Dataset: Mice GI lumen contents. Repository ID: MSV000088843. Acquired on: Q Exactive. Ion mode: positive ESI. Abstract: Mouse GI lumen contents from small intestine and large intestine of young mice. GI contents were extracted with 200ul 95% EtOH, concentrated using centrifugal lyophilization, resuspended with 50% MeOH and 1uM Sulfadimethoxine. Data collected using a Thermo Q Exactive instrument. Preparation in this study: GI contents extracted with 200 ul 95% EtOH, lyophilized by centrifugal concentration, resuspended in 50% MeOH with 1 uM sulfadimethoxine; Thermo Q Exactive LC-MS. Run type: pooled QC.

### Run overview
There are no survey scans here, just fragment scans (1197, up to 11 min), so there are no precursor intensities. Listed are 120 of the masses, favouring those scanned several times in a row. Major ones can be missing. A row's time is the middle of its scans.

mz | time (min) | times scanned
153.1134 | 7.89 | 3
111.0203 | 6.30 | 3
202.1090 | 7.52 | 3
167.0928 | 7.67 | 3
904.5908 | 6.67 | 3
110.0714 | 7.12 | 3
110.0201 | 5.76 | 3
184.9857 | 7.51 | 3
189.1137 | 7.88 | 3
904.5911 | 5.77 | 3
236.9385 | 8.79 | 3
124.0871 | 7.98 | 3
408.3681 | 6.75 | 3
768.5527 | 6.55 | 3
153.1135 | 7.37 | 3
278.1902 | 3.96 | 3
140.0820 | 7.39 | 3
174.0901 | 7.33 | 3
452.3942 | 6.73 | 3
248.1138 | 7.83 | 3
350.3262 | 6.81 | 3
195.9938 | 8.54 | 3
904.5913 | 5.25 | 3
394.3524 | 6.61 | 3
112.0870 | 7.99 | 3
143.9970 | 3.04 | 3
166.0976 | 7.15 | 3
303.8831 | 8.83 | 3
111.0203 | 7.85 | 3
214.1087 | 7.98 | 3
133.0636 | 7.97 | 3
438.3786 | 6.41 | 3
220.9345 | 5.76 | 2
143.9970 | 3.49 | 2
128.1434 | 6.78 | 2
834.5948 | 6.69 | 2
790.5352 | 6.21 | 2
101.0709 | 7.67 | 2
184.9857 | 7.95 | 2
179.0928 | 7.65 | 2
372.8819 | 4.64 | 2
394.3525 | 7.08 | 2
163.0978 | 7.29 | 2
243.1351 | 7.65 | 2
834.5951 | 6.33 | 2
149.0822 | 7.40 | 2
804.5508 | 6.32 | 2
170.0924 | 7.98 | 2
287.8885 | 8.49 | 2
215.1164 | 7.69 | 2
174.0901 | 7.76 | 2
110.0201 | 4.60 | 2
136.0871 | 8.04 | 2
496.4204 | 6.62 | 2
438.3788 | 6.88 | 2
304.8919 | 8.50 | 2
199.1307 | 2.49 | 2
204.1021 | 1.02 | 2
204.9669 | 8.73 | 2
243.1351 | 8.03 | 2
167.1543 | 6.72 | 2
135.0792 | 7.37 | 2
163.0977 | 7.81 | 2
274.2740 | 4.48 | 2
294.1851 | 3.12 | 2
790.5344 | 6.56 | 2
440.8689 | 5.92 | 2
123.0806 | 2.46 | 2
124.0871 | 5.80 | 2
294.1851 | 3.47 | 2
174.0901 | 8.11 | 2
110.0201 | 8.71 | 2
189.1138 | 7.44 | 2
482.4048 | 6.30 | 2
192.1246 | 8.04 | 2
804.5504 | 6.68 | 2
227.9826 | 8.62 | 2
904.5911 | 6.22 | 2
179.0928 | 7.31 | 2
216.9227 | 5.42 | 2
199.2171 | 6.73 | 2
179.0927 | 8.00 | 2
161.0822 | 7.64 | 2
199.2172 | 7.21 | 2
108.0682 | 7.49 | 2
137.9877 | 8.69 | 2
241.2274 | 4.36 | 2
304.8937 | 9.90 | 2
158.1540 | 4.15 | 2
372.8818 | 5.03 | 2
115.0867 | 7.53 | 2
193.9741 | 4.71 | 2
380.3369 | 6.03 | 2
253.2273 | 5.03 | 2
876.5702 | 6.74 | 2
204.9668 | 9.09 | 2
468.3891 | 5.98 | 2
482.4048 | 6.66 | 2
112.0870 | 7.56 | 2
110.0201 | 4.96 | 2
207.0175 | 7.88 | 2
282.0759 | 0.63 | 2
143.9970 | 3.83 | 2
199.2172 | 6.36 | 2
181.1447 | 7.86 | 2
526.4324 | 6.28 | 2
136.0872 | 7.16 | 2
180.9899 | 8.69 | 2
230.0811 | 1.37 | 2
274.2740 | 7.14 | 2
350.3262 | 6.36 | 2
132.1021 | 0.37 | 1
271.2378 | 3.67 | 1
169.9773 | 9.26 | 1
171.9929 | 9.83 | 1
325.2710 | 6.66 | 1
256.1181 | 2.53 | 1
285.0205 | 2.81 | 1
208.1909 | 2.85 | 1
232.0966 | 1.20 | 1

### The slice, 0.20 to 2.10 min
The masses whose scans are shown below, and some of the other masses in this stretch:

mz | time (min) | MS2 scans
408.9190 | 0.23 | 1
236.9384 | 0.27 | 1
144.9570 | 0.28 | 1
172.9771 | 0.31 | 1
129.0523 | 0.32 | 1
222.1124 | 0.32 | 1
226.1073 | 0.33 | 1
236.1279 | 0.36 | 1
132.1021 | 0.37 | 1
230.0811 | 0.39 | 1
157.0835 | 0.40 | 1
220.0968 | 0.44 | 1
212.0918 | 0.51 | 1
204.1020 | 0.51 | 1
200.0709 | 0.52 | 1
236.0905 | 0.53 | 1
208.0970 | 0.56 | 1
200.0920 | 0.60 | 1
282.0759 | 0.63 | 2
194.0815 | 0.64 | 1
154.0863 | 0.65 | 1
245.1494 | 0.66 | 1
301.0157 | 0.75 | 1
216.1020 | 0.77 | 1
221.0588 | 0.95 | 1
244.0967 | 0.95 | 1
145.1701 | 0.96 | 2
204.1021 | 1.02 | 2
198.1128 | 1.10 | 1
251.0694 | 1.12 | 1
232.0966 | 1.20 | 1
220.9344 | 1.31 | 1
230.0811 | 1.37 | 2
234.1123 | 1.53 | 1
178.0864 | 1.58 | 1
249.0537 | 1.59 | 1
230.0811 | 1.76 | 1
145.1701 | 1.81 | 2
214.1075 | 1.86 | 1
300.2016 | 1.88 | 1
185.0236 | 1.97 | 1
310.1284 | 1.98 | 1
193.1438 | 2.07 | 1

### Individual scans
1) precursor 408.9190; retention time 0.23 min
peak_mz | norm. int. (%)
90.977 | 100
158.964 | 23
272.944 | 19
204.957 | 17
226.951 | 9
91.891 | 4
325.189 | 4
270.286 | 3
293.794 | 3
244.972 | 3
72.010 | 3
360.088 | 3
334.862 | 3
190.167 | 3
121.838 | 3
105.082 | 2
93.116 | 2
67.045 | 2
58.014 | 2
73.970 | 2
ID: Likely inorganic or metal-containing ion.

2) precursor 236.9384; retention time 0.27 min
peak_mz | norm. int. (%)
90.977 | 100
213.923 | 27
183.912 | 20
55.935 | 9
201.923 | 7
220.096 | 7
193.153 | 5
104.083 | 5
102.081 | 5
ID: Likely inorganic or metal-containing ion.

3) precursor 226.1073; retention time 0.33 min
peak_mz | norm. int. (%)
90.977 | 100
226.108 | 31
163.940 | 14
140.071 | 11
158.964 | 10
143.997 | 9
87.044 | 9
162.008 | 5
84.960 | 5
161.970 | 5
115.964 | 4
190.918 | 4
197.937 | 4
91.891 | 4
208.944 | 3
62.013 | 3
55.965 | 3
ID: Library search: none. No confident formula. By mass alone: 140.071 C7H10NO2+, 87.044 C4H7O2+.

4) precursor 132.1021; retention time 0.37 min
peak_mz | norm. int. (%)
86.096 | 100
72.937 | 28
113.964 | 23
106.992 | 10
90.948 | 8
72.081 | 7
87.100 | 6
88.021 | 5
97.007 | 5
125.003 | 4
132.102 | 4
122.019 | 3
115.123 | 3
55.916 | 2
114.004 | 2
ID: Assigned ions: 86.096 C5H12N+, 72.081 C4H10N+. Ion C6H14NO2+, likely [M+H]+ of C6H13NO2; structure open. Likely class: Carboxylic acids and derivatives.
Chance of each structure for C6H13NO2 [M+H]+: 29% Leucine, CC(C)CC(N)C(=O)O; 12% Isoleucine, CCC(C)C(N)C(=O)O; 5% Norleucine, CCCCC(N)C(=O)O; 54% not listed

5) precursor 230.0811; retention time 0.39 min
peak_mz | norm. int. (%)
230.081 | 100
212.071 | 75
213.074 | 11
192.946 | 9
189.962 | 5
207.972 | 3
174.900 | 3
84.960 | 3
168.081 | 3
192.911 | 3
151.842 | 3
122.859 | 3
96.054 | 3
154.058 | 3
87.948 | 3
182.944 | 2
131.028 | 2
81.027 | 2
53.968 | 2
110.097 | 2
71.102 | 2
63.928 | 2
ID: Ion formula probably C13H12NO3+. A better scan would help confirm this.

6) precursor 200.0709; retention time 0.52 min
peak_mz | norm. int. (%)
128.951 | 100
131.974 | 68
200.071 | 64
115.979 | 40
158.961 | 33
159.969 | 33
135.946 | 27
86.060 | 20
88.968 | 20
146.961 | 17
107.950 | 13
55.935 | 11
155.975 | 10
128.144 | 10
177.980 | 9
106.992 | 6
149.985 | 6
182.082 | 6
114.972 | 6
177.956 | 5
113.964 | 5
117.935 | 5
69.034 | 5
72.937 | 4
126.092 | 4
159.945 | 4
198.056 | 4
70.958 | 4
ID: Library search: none. No confident formula.

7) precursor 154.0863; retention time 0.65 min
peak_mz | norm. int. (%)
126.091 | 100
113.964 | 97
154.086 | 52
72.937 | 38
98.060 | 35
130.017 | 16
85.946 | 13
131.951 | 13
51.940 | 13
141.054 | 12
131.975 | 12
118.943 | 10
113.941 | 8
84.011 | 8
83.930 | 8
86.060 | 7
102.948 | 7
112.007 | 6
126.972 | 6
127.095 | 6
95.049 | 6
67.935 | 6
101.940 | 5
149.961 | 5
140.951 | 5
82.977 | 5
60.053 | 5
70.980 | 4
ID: The ion is C8H12NO2+. Another ion of the same compound would help confirm this. Much of the strong signal is not assigned to this ion.

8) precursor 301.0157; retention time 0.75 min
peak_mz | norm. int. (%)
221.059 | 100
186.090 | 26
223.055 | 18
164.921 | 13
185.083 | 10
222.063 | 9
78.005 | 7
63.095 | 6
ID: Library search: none. Ranked ion formulas (unconfirmed): C10H10ClN4O3S+ 0.19. Losses from the precursor: SO3 to 221.059.

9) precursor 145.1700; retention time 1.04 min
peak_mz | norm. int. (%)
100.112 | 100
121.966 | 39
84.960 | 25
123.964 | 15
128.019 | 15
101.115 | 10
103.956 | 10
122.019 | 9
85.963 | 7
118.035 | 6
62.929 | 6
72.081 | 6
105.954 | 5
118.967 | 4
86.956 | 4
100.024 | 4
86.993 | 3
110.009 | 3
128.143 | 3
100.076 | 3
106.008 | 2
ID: Ion C8H21N2+, likely [M+H]+ of C8H20N2; structure open. Likely class: Organonitrogen compounds.
Chance of each structure for C8H20N2 [M+H]+: 27% N,N'-diethylbutane-1,4-diamine, CCNCCCCNCC; 73% not listed

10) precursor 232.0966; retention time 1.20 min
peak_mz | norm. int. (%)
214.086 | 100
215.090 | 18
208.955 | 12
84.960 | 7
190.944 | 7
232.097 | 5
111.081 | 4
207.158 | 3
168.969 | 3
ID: Ion C13H14NO3+, likely [M+H]+ of C13H13NO3; structure open.

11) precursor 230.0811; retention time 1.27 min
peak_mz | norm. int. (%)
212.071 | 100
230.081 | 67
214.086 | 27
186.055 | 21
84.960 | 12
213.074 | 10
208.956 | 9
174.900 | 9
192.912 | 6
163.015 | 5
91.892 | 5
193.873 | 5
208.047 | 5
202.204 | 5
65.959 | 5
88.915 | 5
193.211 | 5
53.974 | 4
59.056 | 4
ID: Ion formula probably C13H12NO3+. The call may need more than this one scan.

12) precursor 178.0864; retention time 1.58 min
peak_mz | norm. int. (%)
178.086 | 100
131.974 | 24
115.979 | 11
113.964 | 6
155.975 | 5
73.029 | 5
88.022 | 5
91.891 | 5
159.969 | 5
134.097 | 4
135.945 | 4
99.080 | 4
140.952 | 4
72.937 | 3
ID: Ion formula probably C10H12NO2+. A better scan would help confirm this.

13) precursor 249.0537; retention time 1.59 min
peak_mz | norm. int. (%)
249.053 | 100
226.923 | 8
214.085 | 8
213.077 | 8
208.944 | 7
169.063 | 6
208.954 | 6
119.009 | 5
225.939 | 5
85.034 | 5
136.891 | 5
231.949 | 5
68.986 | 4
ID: Ion formula probably C11H10ClN4O+. A better scan would help confirm this.

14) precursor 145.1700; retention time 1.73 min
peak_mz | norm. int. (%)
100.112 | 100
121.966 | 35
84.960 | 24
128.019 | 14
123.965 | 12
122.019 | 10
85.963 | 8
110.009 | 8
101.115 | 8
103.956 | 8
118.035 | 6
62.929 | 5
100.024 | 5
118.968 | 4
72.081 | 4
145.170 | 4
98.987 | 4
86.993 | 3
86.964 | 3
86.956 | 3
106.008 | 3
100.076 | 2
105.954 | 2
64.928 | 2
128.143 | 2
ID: Ion C8H21N2+, likely [M+H]+ of C8H20N2; structure open. Likely class: Organonitrogen compounds.
Chance of each structure for C8H20N2 [M+H]+: 27% N,N'-diethylbutane-1,4-diamine, CCNCCCCNCC; 73% not listed

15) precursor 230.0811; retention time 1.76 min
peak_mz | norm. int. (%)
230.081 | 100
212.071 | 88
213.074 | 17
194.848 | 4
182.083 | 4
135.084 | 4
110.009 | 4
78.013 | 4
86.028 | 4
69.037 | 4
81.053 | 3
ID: Ion formula probably C13H12NO3+.
Chance of each structure for C13H11NO3 [M+H]+: 13% O=C(O)C1=CN2CC=C(O)c3cccc(c32)C1; 4% N,N-dihydroxy-2-methyldibenzofuran-4-amine, Cc1cc(N(O)O)c2oc3ccccc3c2c1; 83% not listed

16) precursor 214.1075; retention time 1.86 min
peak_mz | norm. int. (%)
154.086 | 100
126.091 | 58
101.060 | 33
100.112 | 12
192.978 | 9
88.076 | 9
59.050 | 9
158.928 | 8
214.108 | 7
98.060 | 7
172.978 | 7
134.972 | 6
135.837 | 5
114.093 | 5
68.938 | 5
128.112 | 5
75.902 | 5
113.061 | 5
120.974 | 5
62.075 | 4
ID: Fragments: 154.086 C8H12NO2+, 126.091 C7H12NO+. Ion C10H16NO4+, likely [M+H]+ of C10H15NO4; structure open.

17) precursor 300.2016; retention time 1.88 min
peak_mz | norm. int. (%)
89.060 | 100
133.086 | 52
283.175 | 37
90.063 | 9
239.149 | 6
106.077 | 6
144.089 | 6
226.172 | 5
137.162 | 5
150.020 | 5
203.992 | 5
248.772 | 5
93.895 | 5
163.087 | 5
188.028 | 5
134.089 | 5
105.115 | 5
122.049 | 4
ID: [M+NH4]+ of C12H26O7: Hexaethylene glycol, OCCOCCOCCOCCOCCOCCO. A better scan would help confirm this.
Chance of each structure for C12H26O7 [M+NH4]+: 91% Hexaethylene glycol, OCCOCCOCCOCCOCCOCCO; 9% not listed

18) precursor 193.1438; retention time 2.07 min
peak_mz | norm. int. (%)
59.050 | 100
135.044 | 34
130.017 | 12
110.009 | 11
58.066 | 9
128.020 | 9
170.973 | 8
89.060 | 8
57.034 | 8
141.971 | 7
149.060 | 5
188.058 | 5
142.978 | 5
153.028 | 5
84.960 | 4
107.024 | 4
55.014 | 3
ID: Ion formula probably C9H21O4+. The call may need more than this one scan.
Chance of each structure for C9H20O4 [M+H]+: 22% 2-[2-(2-hydroxypropoxy)propoxy]propan-1-ol, CC(O)COC(C)COC(C)CO; 18% 3-[3-(3-hydroxypropoxy)propoxy]propan-1-ol, OCCCOCCCOCCCO; 3% 1-[2-(2-hydroxypropoxy)propoxy]propan-2-ol, CC(O)COCC(C)OCC(C)O; 57% not listed

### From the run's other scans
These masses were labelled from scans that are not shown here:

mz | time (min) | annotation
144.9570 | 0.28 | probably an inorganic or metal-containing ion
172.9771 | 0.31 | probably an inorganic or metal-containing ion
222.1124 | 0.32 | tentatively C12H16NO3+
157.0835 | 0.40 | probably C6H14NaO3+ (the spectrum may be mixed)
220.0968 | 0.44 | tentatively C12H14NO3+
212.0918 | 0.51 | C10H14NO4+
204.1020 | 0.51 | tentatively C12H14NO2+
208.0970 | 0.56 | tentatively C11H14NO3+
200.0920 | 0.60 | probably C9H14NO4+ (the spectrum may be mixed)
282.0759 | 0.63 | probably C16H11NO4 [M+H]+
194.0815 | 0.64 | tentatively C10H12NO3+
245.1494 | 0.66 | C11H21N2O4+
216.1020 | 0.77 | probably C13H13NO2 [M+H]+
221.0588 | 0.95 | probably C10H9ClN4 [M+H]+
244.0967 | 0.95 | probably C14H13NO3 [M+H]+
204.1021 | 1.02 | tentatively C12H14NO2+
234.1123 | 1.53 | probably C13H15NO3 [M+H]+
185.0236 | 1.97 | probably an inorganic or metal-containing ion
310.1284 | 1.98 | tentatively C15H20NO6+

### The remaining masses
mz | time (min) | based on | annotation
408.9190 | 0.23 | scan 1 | probably an inorganic or metal-containing ion
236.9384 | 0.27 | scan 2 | probably an inorganic or metal-containing ion
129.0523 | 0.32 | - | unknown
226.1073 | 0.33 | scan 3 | unknown
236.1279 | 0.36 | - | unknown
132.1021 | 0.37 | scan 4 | probably C6H13NO2 [M+H]+
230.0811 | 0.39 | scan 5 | tentatively C13H12NO3+
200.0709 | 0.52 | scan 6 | unknown
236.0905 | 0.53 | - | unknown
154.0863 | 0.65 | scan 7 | probably C8H12NO2+ (the spectrum may be mixed)
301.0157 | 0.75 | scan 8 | unknown
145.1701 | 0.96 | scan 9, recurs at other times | probably C8H20N2 [M+H]+ (perhaps background, or a peak's tail)
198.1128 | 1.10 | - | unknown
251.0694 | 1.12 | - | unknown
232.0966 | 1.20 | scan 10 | probably C13H13NO3 [M+H]+
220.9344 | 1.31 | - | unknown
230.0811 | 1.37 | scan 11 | tentatively C13H12NO3+
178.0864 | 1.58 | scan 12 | tentatively C10H12NO2+
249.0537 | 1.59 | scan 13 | tentatively C11H10ClN4O+
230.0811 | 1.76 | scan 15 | tentatively C13H12NO3+
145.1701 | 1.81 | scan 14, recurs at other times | probably C8H20N2 [M+H]+ (perhaps background, or a peak's tail)
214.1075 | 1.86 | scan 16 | probably C10H15NO4 [M+H]+
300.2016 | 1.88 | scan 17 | likely Hexaethylene glycol, C12H26O7 [M+NH4]+, usually a lab contaminant
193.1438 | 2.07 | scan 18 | tentatively C9H21O4+